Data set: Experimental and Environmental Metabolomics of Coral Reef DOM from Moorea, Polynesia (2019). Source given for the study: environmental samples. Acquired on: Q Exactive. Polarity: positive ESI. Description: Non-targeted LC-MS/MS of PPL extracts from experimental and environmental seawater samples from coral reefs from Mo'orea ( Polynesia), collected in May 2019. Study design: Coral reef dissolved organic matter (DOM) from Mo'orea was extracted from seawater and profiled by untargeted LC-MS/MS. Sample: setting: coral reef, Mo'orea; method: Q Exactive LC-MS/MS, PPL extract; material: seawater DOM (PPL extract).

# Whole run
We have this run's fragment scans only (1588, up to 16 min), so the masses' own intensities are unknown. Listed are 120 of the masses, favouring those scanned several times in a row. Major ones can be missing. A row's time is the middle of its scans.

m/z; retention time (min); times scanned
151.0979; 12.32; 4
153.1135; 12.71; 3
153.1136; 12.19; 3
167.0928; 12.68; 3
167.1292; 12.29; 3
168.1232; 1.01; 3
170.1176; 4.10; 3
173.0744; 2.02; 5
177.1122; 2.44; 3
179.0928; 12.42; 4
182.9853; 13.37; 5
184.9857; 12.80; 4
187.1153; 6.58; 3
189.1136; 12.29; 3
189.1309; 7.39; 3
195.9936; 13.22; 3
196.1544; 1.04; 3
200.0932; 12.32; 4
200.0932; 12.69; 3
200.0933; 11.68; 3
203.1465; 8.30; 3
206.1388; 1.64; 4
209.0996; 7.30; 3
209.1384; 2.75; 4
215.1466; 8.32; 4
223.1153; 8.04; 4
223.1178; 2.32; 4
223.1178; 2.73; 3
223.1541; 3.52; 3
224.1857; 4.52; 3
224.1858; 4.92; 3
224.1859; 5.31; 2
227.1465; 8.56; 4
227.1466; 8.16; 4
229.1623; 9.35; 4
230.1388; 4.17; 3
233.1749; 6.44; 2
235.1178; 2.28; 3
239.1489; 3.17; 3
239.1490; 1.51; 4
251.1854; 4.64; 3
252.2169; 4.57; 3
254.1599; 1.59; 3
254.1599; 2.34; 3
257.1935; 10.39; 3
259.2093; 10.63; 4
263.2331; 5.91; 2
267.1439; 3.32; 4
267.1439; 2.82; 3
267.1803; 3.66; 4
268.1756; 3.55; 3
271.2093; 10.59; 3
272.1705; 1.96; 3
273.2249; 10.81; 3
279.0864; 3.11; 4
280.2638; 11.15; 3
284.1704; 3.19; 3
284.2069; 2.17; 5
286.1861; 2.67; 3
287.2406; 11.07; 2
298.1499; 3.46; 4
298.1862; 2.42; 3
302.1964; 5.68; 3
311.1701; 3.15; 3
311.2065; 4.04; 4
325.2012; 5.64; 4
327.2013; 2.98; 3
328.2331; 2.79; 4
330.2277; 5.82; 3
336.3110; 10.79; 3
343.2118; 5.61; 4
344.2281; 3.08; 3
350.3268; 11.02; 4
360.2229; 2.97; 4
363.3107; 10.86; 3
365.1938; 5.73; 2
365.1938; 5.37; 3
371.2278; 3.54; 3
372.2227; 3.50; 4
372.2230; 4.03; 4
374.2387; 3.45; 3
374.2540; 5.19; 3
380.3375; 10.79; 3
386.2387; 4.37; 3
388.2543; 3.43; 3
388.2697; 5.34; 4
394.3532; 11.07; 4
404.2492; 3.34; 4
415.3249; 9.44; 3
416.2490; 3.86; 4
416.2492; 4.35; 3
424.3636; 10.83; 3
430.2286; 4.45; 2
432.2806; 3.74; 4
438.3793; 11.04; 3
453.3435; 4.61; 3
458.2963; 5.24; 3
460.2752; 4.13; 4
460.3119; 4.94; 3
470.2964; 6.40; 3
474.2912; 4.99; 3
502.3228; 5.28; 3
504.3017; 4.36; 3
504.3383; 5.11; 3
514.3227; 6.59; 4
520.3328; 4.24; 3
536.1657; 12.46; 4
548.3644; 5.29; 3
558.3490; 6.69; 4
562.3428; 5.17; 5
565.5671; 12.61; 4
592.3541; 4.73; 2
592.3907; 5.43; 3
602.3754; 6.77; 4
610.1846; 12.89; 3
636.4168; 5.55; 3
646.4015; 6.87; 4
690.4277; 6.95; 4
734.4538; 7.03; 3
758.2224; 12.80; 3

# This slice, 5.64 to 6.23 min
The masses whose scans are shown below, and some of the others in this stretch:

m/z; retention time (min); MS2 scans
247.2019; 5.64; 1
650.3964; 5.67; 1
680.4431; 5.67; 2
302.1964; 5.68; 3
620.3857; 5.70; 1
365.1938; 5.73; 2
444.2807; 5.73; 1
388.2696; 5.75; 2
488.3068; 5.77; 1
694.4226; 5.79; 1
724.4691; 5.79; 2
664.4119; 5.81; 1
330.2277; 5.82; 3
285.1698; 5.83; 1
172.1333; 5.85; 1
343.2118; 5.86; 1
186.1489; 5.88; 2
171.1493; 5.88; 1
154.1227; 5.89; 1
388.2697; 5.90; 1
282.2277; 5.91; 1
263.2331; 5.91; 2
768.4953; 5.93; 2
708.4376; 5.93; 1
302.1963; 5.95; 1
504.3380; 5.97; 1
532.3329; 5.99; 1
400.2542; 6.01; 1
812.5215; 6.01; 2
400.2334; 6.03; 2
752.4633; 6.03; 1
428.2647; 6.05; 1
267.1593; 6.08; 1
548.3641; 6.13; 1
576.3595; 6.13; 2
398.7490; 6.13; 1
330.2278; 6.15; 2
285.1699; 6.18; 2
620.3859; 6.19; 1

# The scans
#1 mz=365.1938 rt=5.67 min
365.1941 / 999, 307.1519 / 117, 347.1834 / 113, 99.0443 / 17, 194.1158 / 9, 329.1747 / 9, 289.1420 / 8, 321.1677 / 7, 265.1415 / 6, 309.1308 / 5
Likely formula C18H30O6 ([M+Na]+, ion C18H30NaO6+).
Fragment ions: m/z 99.0443 C5H7O2+; m/z 265.1415 C13H22NaO4+; m/z 289.1420 C15H22NaO4+ loss of C3H8O2; m/z 307.1519 C15H24NaO5+ loss of C3H6O; m/z 309.1308 C14H22NaO6+ loss of C4H8; m/z 321.1677 C16H26NaO5+ loss of C2H4O; m/z 347.1834 C18H28NaO5+ loss of H2O; m/z 365.1941 precursor
Chance of each structure for C18H30O6 [M+Na]+: 2,3-Dinor-TXB2 (LMFA03030003), CCCCCC(O)C=CC1OC(O)CC(O)C1CC=CCC(=O)O 0.06; 2,3-Dinor-6-keto-prostaglandin F1 a, CCCCCC(O)C=CC1C(O)CC(O)C1CC(=O)CCC(=O)O 0.05; something else 0.89

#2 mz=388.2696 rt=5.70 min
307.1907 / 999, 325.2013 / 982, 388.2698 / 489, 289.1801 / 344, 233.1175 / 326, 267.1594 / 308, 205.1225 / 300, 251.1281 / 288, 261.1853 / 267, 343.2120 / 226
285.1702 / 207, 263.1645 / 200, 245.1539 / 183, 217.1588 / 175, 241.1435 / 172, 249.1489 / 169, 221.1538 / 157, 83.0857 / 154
Tentative composition C20H38NO6+.
Fragment ions: m/z 83.0857 C6H11+; m/z 205.1225 C13H17O2+; m/z 241.1435 C13H21O4+; m/z 261.1853 C17H25O2+; m/z 285.1702 C15H25O5+; m/z 289.1801 C18H25O3+; m/z 307.1907 C18H27O4+; m/z 325.2013 C18H29O5+; m/z 343.2120 C18H31O6+ loss of C2H7N; m/z 388.2698 precursor

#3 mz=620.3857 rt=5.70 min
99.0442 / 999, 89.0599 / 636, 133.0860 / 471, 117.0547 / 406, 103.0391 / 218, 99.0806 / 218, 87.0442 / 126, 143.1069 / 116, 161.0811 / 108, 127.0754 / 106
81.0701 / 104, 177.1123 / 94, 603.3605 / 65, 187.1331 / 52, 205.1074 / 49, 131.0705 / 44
Likely formula C27H54O14 ([M+NH4]+, ion C27H58NO14+).
Fragment ions: m/z 81.0701 C6H9+; m/z 87.0442 C4H7O2+; m/z 89.0599 C4H9O2+; m/z 99.0442 C5H7O2+; m/z 99.0806 C6H11O+; m/z 103.0391 C4H7O3+; m/z 117.0547 C5H9O3+; m/z 127.0754 C7H11O2+; m/z 131.0705 C6H11O3+; m/z 143.1069 C8H15O2+; m/z 161.0811 C7H13O4+; m/z 177.1123 C8H17O4+; m/z 187.1331 C10H19O3+; m/z 205.1074 C9H17O5+; m/z 603.3605 C27H55O14+ loss of NH3

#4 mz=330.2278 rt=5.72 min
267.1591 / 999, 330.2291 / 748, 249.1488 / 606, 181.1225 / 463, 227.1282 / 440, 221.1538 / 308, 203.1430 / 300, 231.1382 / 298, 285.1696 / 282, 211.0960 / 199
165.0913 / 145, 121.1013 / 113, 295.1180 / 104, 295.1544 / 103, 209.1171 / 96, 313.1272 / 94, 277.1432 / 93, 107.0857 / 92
Likely formula C17H28O5 ([M+NH4]+, ion C17H32NO5+).
Fragment ions: m/z 107.0857 C8H11+; m/z 121.1013 C9H13+; m/z 165.0913 C10H13O2+; m/z 181.1225 C11H17O2+; m/z 203.1430 C14H19O+; m/z 221.1538 C14H21O2+; m/z 227.1282 C12H19O4+; m/z 231.1382 C15H19O2+; m/z 249.1488 C15H21O3+; m/z 267.1591 C15H23O4+; m/z 285.1696 C15H25O5+ loss of C2H7N; m/z 330.2291 precursor

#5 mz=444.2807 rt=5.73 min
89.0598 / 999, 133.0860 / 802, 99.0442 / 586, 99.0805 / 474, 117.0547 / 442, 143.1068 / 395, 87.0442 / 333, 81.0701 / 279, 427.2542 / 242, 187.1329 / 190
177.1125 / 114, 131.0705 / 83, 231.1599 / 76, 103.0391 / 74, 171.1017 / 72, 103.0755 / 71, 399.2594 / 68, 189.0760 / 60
Likely formula C19H38O10 ([M+NH4]+, ion C19H42NO10+).
Fragment ions: m/z 81.0701 C6H9+; m/z 87.0442 C4H7O2+; m/z 89.0598 C4H9O2+; m/z 99.0442 C5H7O2+; m/z 99.0805 C6H11O+; m/z 103.0391 C4H7O3+; m/z 103.0755 C5H11O2+; m/z 117.0547 C5H9O3+; m/z 131.0705 C6H11O3+; m/z 143.1068 C8H15O2+; m/z 171.1017 C9H15O3+; m/z 177.1125 C8H17O4+; m/z 187.1329 C10H19O3+; m/z 189.0760 C8H13O5+; m/z 231.1599 C12H23O4+; m/z 399.2594 C18H39O9+ loss of CH3NO; m/z 427.2542 C19H39O10+ loss of NH3

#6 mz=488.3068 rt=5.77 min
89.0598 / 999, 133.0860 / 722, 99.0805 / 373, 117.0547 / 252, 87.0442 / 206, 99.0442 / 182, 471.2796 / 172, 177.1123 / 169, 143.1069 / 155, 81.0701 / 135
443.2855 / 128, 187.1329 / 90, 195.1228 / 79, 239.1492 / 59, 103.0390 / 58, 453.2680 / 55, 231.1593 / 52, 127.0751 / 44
Likely formula C21H42O11 ([M+NH4]+, ion C21H46NO11+).
Fragment ions: m/z 81.0701 C6H9+; m/z 87.0442 C4H7O2+; m/z 89.0598 C4H9O2+; m/z 99.0442 C5H7O2+; m/z 99.0805 C6H11O+; m/z 103.0390 C4H7O3+; m/z 117.0547 C5H9O3+; m/z 127.0751 C7H11O2+; m/z 143.1069 C8H15O2+; m/z 177.1123 C8H17O4+; m/z 187.1329 C10H19O3+; m/z 195.1228 C8H19O5+; m/z 231.1593 C12H23O4+; m/z 239.1492 C10H23O6+; m/z 443.2855 C20H43O10+ loss of CH3NO; m/z 471.2796 C21H43O11+ loss of NH3

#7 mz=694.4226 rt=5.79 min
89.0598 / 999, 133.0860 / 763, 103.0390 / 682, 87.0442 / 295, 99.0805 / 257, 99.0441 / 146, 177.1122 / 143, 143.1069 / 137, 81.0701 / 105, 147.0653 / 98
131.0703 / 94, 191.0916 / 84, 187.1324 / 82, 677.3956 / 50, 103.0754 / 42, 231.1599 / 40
Likely formula C30H60O16 ([M+NH4]+, ion C30H64NO16+).
Fragment ions: m/z 81.0701 C6H9+; m/z 87.0442 C4H7O2+; m/z 89.0598 C4H9O2+; m/z 99.0441 C5H7O2+; m/z 99.0805 C6H11O+; m/z 103.0390 C4H7O3+; m/z 103.0754 C5H11O2+; m/z 131.0703 C6H11O3+; m/z 143.1069 C8H15O2+; m/z 147.0653 C6H11O4+; m/z 177.1122 C8H17O4+; m/z 187.1324 C10H19O3+; m/z 191.0916 C8H15O5+; m/z 231.1599 C12H23O4+; m/z 677.3956 C30H61O16+ loss of NH3

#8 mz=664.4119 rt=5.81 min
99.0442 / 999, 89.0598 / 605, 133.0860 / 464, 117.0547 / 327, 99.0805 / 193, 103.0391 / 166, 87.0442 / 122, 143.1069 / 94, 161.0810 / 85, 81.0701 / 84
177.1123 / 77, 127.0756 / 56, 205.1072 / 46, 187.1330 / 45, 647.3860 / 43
Likely formula C29H58O15 ([M+NH4]+, ion C29H62NO15+).
Fragment ions: m/z 81.0701 C6H9+; m/z 87.0442 C4H7O2+; m/z 89.0598 C4H9O2+; m/z 99.0442 C5H7O2+; m/z 99.0805 C6H11O+; m/z 103.0391 C4H7O3+; m/z 117.0547 C5H9O3+; m/z 127.0756 C7H11O2+; m/z 143.1069 C8H15O2+; m/z 161.0810 C7H13O4+; m/z 177.1123 C8H17O4+; m/z 187.1330 C10H19O3+; m/z 205.1072 C9H17O5+; m/z 647.3860 C29H59O15+ loss of NH3

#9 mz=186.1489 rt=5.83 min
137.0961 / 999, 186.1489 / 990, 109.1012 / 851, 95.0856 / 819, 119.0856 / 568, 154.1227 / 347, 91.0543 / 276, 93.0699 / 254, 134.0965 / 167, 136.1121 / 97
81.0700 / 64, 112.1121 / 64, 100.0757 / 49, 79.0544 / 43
Ion formula C10H20NO2+; adduct and structure open.
Fragment ions: m/z 79.0544 C6H7+; m/z 81.0700 C6H9+; m/z 91.0543 C7H7+; m/z 93.0699 C7H9+; m/z 95.0856 C7H11+ loss of C3H9NO2; m/z 100.0757 C5H10NO+ loss of C5H10O; m/z 109.1012 C8H13+ loss of C2H7NO2; m/z 112.1121 C7H14N+ loss of C3H6O2; m/z 119.0856 C9H11+; m/z 134.0965 C9H12N+; m/z 136.1121 C9H14N+; m/z 137.0961 C9H13O+; m/z 154.1227 C9H16NO+ loss of CH4O; m/z 186.1489 precursor

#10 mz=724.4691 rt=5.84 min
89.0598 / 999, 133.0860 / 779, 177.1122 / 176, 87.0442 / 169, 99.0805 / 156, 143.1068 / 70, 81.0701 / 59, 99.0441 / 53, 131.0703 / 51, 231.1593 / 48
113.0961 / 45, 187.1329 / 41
Tentative composition C32H70NO16+.
Fragment ions: m/z 81.0701 C6H9+; m/z 87.0442 C4H7O2+; m/z 89.0598 C4H9O2+; m/z 99.0441 C5H7O2+; m/z 99.0805 C6H11O+; m/z 113.0961 C7H13O+; m/z 131.0703 C6H11O3+; m/z 143.1068 C8H15O2+; m/z 177.1122 C8H17O4+; m/z 187.1329 C10H19O3+; m/z 231.1593 C12H23O4+
Chance of each structure for C32H66O16 [M+NH4]+: OCCOCCOCCOCCOCCOCCOCCOCCCCOCCOCCOCCOCCOCCOCCOCCO (in silico) 0.11; CCOCCOCCOCCOCCOCCOCCOCCOCCOCCOCCOCCOCCOCCOCCOCCO 0.04; something else 0.85

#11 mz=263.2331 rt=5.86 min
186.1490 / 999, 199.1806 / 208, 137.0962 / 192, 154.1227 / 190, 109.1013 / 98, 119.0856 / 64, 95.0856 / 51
Tentative formulas, best first: C13H31N2O3+ 0.46. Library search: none.

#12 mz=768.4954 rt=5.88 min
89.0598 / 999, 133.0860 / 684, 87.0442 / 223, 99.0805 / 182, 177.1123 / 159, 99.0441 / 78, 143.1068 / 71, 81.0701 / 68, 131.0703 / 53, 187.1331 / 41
Likely formula C34H70O17 ([M+NH4]+, ion C34H74NO17+). Likely class: Organooxygen compounds.
Fragment ions: m/z 81.0701 C6H9+; m/z 87.0442 C4H7O2+; m/z 89.0598 C4H9O2+; m/z 99.0441 C5H7O2+; m/z 99.0805 C6H11O+; m/z 131.0703 C6H11O3+; m/z 143.1068 C8H15O2+; m/z 177.1123 C8H17O4+; m/z 187.1331 C10H19O3+
Chance of each structure for C34H70O17 [M+NH4]+: CCC(CO)(COCCOCCOCCOCCOCCOCCOCCO)COCCOCCOCCOCCOCCOCCOCCO (in silico) 0.07; CCC(COCCOCCOCCOCCO)(COCCOCCOCCOCCOCCO)COCCOCCOCCOCCOCCO (in silico) 0.04; something else 0.89

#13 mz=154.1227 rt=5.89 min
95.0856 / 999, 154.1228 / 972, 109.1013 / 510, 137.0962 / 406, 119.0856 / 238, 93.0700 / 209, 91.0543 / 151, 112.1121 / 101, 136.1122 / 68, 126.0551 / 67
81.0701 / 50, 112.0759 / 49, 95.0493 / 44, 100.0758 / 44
Ion formula C9H16NO+; adduct and structure open.
Fragment ions: m/z 81.0701 C6H9+ loss of C3H7NO; m/z 91.0543 C7H7+; m/z 93.0700 C7H9+ loss of C2H7NO; m/z 95.0493 C6H7O+ loss of C3H9N; m/z 95.0856 C7H11+ loss of C2H5NO; m/z 100.0758 C5H10NO+ loss of C4H6; m/z 109.1013 C8H13+ loss of CH3NO; m/z 112.0759 C6H10NO+ loss of C3H6; m/z 112.1121 C7H14N+ loss of C2H2O; m/z 119.0856 C9H11+ loss of H2O + NH3; m/z 136.1122 C9H14N+ loss of H2O; m/z 137.0962 C9H13O+ loss of NH3; m/z 154.1228 precursor

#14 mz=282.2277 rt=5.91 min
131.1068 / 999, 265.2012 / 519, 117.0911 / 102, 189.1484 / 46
Ion formula C13H32NO5+; adduct and structure open.
Fragment ions: m/z 117.0911 C6H13O2+; m/z 131.1068 C7H15O2+; m/z 189.1484 C10H21O3+; m/z 265.2012 C13H29O5+ loss of NH3

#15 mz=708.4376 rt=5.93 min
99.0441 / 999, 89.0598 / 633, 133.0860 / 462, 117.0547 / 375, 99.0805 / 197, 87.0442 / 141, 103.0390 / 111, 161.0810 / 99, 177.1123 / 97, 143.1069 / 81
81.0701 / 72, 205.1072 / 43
Likely formula C31H62O16 ([M+NH4]+, ion C31H66NO16+).
Fragment ions: m/z 81.0701 C6H9+; m/z 87.0442 C4H7O2+; m/z 89.0598 C4H9O2+; m/z 99.0441 C5H7O2+; m/z 99.0805 C6H11O+; m/z 103.0390 C4H7O3+; m/z 117.0547 C5H9O3+; m/z 143.1069 C8H15O2+; m/z 161.0810 C7H13O4+; m/z 177.1123 C8H17O4+; m/z 205.1072 C9H17O5+

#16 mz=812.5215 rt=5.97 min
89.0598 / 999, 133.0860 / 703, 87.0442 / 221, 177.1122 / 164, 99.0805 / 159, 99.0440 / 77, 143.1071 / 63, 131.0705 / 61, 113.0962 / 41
Likely formula C36H74O18 ([M+NH4]+, ion C36H78NO18+). Likely class: Organooxygen compounds.
Fragment ions: m/z 87.0442 C4H7O2+; m/z 89.0598 C4H9O2+; m/z 99.0440 C5H7O2+; m/z 99.0805 C6H11O+; m/z 113.0962 C7H13O+; m/z 131.0705 C6H11O3+; m/z 143.1071 C8H15O2+; m/z 177.1122 C8H17O4+

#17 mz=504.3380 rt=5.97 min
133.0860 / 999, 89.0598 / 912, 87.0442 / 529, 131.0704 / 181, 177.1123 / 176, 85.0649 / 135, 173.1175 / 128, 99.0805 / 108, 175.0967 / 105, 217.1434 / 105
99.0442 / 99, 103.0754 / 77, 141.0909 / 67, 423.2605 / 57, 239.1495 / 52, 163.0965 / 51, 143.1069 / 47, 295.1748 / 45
Likely formula C22H46O11 ([M+NH4]+, ion C22H50NO11+). Likely class: Organooxygen compounds.
Fragment ions: m/z 85.0649 C5H9O+; m/z 87.0442 C4H7O2+; m/z 89.0598 C4H9O2+; m/z 99.0442 C5H7O2+; m/z 99.0805 C6H11O+; m/z 103.0754 C5H11O2+; m/z 131.0704 C6H11O3+; m/z 141.0909 C8H13O2+; m/z 143.1069 C8H15O2+; m/z 163.0965 C7H15O4+; m/z 173.1175 C9H17O3+; m/z 175.0967 C8H15O4+; m/z 177.1123 C8H17O4+; m/z 217.1434 C11H21O4+; m/z 239.1495 C10H23O6+; m/z 423.2605 C20H39O9+

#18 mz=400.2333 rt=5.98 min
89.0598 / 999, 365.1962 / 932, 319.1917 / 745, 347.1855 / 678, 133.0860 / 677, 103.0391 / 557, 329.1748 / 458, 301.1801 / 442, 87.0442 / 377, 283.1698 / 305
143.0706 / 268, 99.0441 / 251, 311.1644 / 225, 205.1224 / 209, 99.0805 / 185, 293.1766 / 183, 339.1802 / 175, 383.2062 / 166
Likely formula C20H30O7 ([M+NH4]+, ion C20H34NO7+).
Fragment ions: m/z 87.0442 C4H7O2+; m/z 89.0598 C4H9O2+; m/z 99.0441 C5H7O2+; m/z 99.0805 C6H11O+; m/z 103.0391 C4H7O3+; m/z 143.0706 C7H11O3+; m/z 205.1224 C13H17O2+; m/z 283.1698 C19H23O2+; m/z 301.1801 C19H25O3+; m/z 311.1644 C20H23O3+; m/z 319.1917 C19H27O4+; m/z 329.1748 C20H25O4+; m/z 339.1802 C18H27O6+ loss of C2H7NO; m/z 347.1855 C20H27O5+ loss of 2 H2O + NH3; m/z 365.1962 C20H29O6+ loss of H2O + NH3; m/z 383.2062 C20H31O7+ loss of NH3

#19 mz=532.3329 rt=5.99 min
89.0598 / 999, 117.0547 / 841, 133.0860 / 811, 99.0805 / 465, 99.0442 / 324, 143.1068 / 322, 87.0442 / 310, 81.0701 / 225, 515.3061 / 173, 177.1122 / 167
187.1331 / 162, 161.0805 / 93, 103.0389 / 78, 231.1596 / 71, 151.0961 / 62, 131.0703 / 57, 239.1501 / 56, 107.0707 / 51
Likely formula C23H46O12 ([M+NH4]+, ion C23H50NO12+).
Fragment ions: m/z 81.0701 C6H9+; m/z 87.0442 C4H7O2+; m/z 89.0598 C4H9O2+; m/z 99.0442 C5H7O2+; m/z 99.0805 C6H11O+; m/z 103.0389 C4H7O3+; m/z 107.0707 C4H11O3+; m/z 117.0547 C5H9O3+; m/z 131.0703 C6H11O3+; m/z 143.1068 C8H15O2+; m/z 151.0961 C6H15O4+; m/z 161.0805 C7H13O4+; m/z 177.1122 C8H17O4+; m/z 187.1331 C10H19O3+; m/z 231.1596 C12H23O4+; m/z 239.1501 C10H23O6+; m/z 515.3061 C23H47O12+ loss of NH3

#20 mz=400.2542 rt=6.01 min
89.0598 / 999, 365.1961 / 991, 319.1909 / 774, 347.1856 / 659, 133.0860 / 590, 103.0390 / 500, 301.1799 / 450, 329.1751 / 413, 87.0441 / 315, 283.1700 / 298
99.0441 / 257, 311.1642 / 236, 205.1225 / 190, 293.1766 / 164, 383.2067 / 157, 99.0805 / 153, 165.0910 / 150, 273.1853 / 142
Ion formula C17H38NO9+; adduct and structure open. A better scan would help confirm this. Some main peaks are unassigned, so the spectrum may be mixed.

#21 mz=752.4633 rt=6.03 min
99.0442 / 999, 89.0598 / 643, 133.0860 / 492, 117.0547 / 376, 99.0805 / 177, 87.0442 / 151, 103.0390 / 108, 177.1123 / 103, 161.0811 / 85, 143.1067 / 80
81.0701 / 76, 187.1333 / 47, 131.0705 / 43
Likely formula C33H66O17 ([M+NH4]+, ion C33H70NO17+).
Fragment ions: m/z 81.0701 C6H9+; m/z 87.0442 C4H7O2+; m/z 89.0598 C4H9O2+; m/z 99.0442 C5H7O2+; m/z 99.0805 C6H11O+; m/z 103.0390 C4H7O3+; m/z 117.0547 C5H9O3+; m/z 131.0705 C6H11O3+; m/z 143.1067 C8H15O2+; m/z 161.0811 C7H13O4+; m/z 177.1123 C8H17O4+; m/z 187.1333 C10H19O3+

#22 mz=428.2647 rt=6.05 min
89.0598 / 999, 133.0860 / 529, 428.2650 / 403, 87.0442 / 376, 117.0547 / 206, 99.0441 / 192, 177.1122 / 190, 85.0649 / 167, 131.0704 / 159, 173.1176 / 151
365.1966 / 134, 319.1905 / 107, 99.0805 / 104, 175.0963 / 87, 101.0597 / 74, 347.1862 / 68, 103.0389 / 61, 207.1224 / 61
Likely formula C22H34O7 ([M+NH4]+, ion C22H38NO7+).
Fragment ions: m/z 85.0649 C5H9O+; m/z 87.0442 C4H7O2+; m/z 89.0598 C4H9O2+; m/z 99.0441 C5H7O2+; m/z 99.0805 C6H11O+; m/z 101.0597 C5H9O2+; m/z 103.0389 C4H7O3+; m/z 117.0547 C5H9O3+; m/z 131.0704 C6H11O3+; m/z 173.1176 C9H17O3+; m/z 175.0963 C8H15O4+; m/z 177.1122 C8H17O4+; m/z 207.1224 C9H19O5+; m/z 319.1905 C19H27O4+; m/z 347.1862 C20H27O5+; m/z 365.1966 C20H29O6+; m/z 428.2650 precursor

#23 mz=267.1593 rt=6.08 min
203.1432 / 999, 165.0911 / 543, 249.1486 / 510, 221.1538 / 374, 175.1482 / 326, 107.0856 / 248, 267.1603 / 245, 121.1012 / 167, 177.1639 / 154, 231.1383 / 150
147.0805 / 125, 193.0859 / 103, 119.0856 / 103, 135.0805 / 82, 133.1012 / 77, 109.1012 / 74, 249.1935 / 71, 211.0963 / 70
Ion formula C15H23O4+; adduct and structure open. Likely class: Prenol lipids.
Fragment ions: m/z 107.0856 C8H11+; m/z 109.1012 C8H13+; m/z 119.0856 C9H11+; m/z 121.1012 C9H13+; m/z 135.0805 C9H11O+; m/z 147.0805 C10H11O+; m/z 165.0911 C10H13O2+; m/z 175.1482 C13H19+ loss of C2H4O4; m/z 177.1639 C13H21+ loss of C2H2O4; m/z 193.0859 C11H13O3+ loss of C4H10O; m/z 203.1432 C14H19O+ loss of CH2O2 + H2O; m/z 211.0963 C11H15O4+ loss of C4H8; m/z 221.1538 C14H21O2+ loss of CH2O2; m/z 231.1383 C15H19O2+ loss of 2 H2O; m/z 249.1486 C15H21O3+ loss of H2O; m/z 267.1603 precursor

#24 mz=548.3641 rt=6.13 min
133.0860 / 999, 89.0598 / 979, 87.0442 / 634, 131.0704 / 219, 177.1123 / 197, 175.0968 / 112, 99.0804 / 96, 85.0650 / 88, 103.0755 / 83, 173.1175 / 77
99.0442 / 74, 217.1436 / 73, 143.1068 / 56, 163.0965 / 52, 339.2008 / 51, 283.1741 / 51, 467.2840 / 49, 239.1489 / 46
Likely formula C24H50O12 ([M+NH4]+, ion C24H54NO12+). Likely class: Organooxygen compounds.
Fragment ions: m/z 85.0650 C5H9O+; m/z 87.0442 C4H7O2+; m/z 89.0598 C4H9O2+; m/z 99.0442 C5H7O2+; m/z 99.0804 C6H11O+; m/z 103.0755 C5H11O2+; m/z 131.0704 C6H11O3+; m/z 143.1068 C8H15O2+; m/z 163.0965 C7H15O4+; m/z 173.1175 C9H17O3+; m/z 175.0968 C8H15O4+; m/z 177.1123 C8H17O4+; m/z 217.1436 C11H21O4+; m/z 239.1489 C10H23O6+
Chance of each structure for C24H50O12 [M+NH4]+: CCOCCOCCOCCOCCOCCOCCOCCOCCOCCOCCOCCO (in silico) 0.13; something else 0.87

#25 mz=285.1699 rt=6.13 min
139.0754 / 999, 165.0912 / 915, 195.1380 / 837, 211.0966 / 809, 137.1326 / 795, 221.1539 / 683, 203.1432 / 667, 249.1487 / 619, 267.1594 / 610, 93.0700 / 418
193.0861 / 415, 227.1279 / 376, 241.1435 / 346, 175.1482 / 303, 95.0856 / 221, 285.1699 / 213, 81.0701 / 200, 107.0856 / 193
Ion formula C15H25O5+; adduct and structure open.
Fragment ions: m/z 81.0701 C6H9+; m/z 93.0700 C7H9+; m/z 95.0856 C7H11+; m/z 107.0856 C8H11+; m/z 137.1326 C10H17+; m/z 139.0754 C8H11O2+; m/z 165.0912 C10H13O2+; m/z 175.1482 C13H19+; m/z 195.1380 C12H19O2+ loss of C3H6O3; m/z 203.1432 C14H19O+; m/z 211.0966 C11H15O4+ loss of C4H10O; m/z 221.1539 C14H21O2+ loss of CH2O2 + H2O; m/z 227.1279 C12H19O4+ loss of C3H6O; m/z 241.1435 C13H21O4+ loss of C2H4O; m/z 249.1487 C15H21O3+ loss of 2 H2O; m/z 267.1594 C15H23O4+ loss of H2O; m/z 285.1699 precursor

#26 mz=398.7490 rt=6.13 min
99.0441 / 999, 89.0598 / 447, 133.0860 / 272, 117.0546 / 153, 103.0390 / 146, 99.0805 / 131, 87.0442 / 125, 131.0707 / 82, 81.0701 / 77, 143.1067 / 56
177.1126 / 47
Low-mass fragments fit 143.1067 C8H15O2+, 131.0707 C6H11O3+, 117.0546 C5H9O3+, 103.0390 C4H7O3+, 99.0805 C6H11O+, 99.0441 C5H7O2+, 89.0598 C4H9O2+, 87.0442 C4H7O2+, 81.0701 C6H9+. Possible markers: 89.0598 (polyethylene glycol unit). No formula scored well. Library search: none.

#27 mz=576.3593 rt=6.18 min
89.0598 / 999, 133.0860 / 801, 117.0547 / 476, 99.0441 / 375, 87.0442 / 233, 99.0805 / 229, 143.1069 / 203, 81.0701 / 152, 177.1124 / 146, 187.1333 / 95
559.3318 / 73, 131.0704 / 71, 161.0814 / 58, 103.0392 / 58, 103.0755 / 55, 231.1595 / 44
Likely formula C25H50O13 ([M+NH4]+, ion C25H54NO13+).
Fragment ions: m/z 81.0701 C6H9+; m/z 87.0442 C4H7O2+; m/z 89.0598 C4H9O2+; m/z 99.0441 C5H7O2+; m/z 99.0805 C6H11O+; m/z 103.0392 C4H7O3+; m/z 103.0755 C5H11O2+; m/z 117.0547 C5H9O3+; m/z 131.0704 C6H11O3+; m/z 143.1069 C8H15O2+; m/z 161.0814 C7H13O4+; m/z 177.1124 C8H17O4+; m/z 187.1333 C10H19O3+; m/z 231.1595 C12H23O4+; m/z 559.3318 C25H51O13+ loss of NH3

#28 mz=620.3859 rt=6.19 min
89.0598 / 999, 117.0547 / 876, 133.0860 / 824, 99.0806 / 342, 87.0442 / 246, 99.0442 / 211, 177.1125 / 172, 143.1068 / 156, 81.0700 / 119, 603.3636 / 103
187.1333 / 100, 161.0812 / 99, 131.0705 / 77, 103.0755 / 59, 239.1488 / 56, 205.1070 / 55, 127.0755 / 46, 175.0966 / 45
Likely formula C27H54O14 ([M+NH4]+, ion C27H58NO14+).
Fragment ions: m/z 81.0700 C6H9+; m/z 87.0442 C4H7O2+; m/z 89.0598 C4H9O2+; m/z 99.0442 C5H7O2+; m/z 99.0806 C6H11O+; m/z 103.0755 C5H11O2+; m/z 117.0547 C5H9O3+; m/z 127.0755 C7H11O2+; m/z 131.0705 C6H11O3+; m/z 143.1068 C8H15O2+; m/z 161.0812 C7H13O4+; m/z 175.0966 C8H15O4+; m/z 177.1125 C8H17O4+; m/z 187.1333 C10H19O3+; m/z 205.1070 C9H17O5+; m/z 239.1488 C10H23O6+

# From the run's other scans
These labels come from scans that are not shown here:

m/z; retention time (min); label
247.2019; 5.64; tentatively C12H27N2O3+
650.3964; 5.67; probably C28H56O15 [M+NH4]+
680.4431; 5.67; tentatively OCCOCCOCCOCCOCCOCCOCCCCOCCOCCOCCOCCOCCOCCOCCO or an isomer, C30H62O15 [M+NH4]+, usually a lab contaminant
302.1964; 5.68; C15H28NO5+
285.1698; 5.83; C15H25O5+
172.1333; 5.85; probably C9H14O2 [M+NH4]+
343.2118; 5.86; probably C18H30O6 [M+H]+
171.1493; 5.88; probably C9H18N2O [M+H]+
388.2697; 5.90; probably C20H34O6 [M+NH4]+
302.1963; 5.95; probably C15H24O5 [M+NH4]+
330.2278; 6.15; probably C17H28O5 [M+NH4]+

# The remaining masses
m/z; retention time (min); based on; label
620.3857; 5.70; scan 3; probably C27H54O14 [M+NH4]+, in a PEG-type series, so probably a contaminant
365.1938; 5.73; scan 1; probably C18H30O6 [M+Na]+
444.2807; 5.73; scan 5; probably C19H38O10 [M+NH4]+, in a PEG-type series, so probably a contaminant
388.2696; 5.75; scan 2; tentatively C20H38NO6+
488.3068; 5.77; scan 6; probably C21H42O11 [M+NH4]+, in a PEG-type series, so probably a contaminant
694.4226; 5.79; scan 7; probably C30H60O16 [M+NH4]+
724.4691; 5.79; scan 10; tentatively C32H70NO16+, in a PEG-type series, so probably a contaminant
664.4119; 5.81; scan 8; probably C29H58O15 [M+NH4]+, in a PEG-type series, so probably a contaminant
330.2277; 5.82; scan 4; probably C17H28O5 [M+NH4]+
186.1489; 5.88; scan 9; C10H20NO2+
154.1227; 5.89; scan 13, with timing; probably [M+H-NH3]+ of the molecule that gives 171.1493 (C9H18N2O)
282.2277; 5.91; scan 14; C13H32NO5+
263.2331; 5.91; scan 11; unknown
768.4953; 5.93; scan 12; probably C34H70O17 [M+NH4]+, in a PEG-type series, so probably a contaminant
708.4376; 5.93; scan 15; probably C31H62O16 [M+NH4]+, in a PEG-type series, so probably a contaminant
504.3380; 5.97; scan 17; probably C22H46O11 [M+NH4]+
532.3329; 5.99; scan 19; probably C23H46O12 [M+NH4]+, in a PEG-type series, so probably a contaminant
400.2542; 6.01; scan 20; probably C17H38NO9+ (the spectrum may be mixed), in a PEG-type series, so probably a contaminant
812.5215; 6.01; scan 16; probably C36H74O18 [M+NH4]+, in a PEG-type series, so probably a contaminant
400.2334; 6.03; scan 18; probably C20H30O7 [M+NH4]+
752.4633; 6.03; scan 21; probably C33H66O17 [M+NH4]+, in a PEG-type series, so probably a contaminant
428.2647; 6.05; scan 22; probably C22H34O7 [M+NH4]+
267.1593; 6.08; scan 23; C15H23O4+
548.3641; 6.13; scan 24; probably C24H50O12 [M+NH4]+
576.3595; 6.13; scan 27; probably C25H50O13 [M+NH4]+, in a PEG-type series, so probably a contaminant
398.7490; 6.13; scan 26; unknown
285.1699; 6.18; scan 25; C15H25O5+
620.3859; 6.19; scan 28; probably C27H54O14 [M+NH4]+, in a PEG-type series, so probably a contaminant

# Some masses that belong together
- At 5.88 min, 2 masses probably come from one molecule, C9H18N2O: 171.1493 [M+H]+ and 154.1227 [M+H-NH3]+.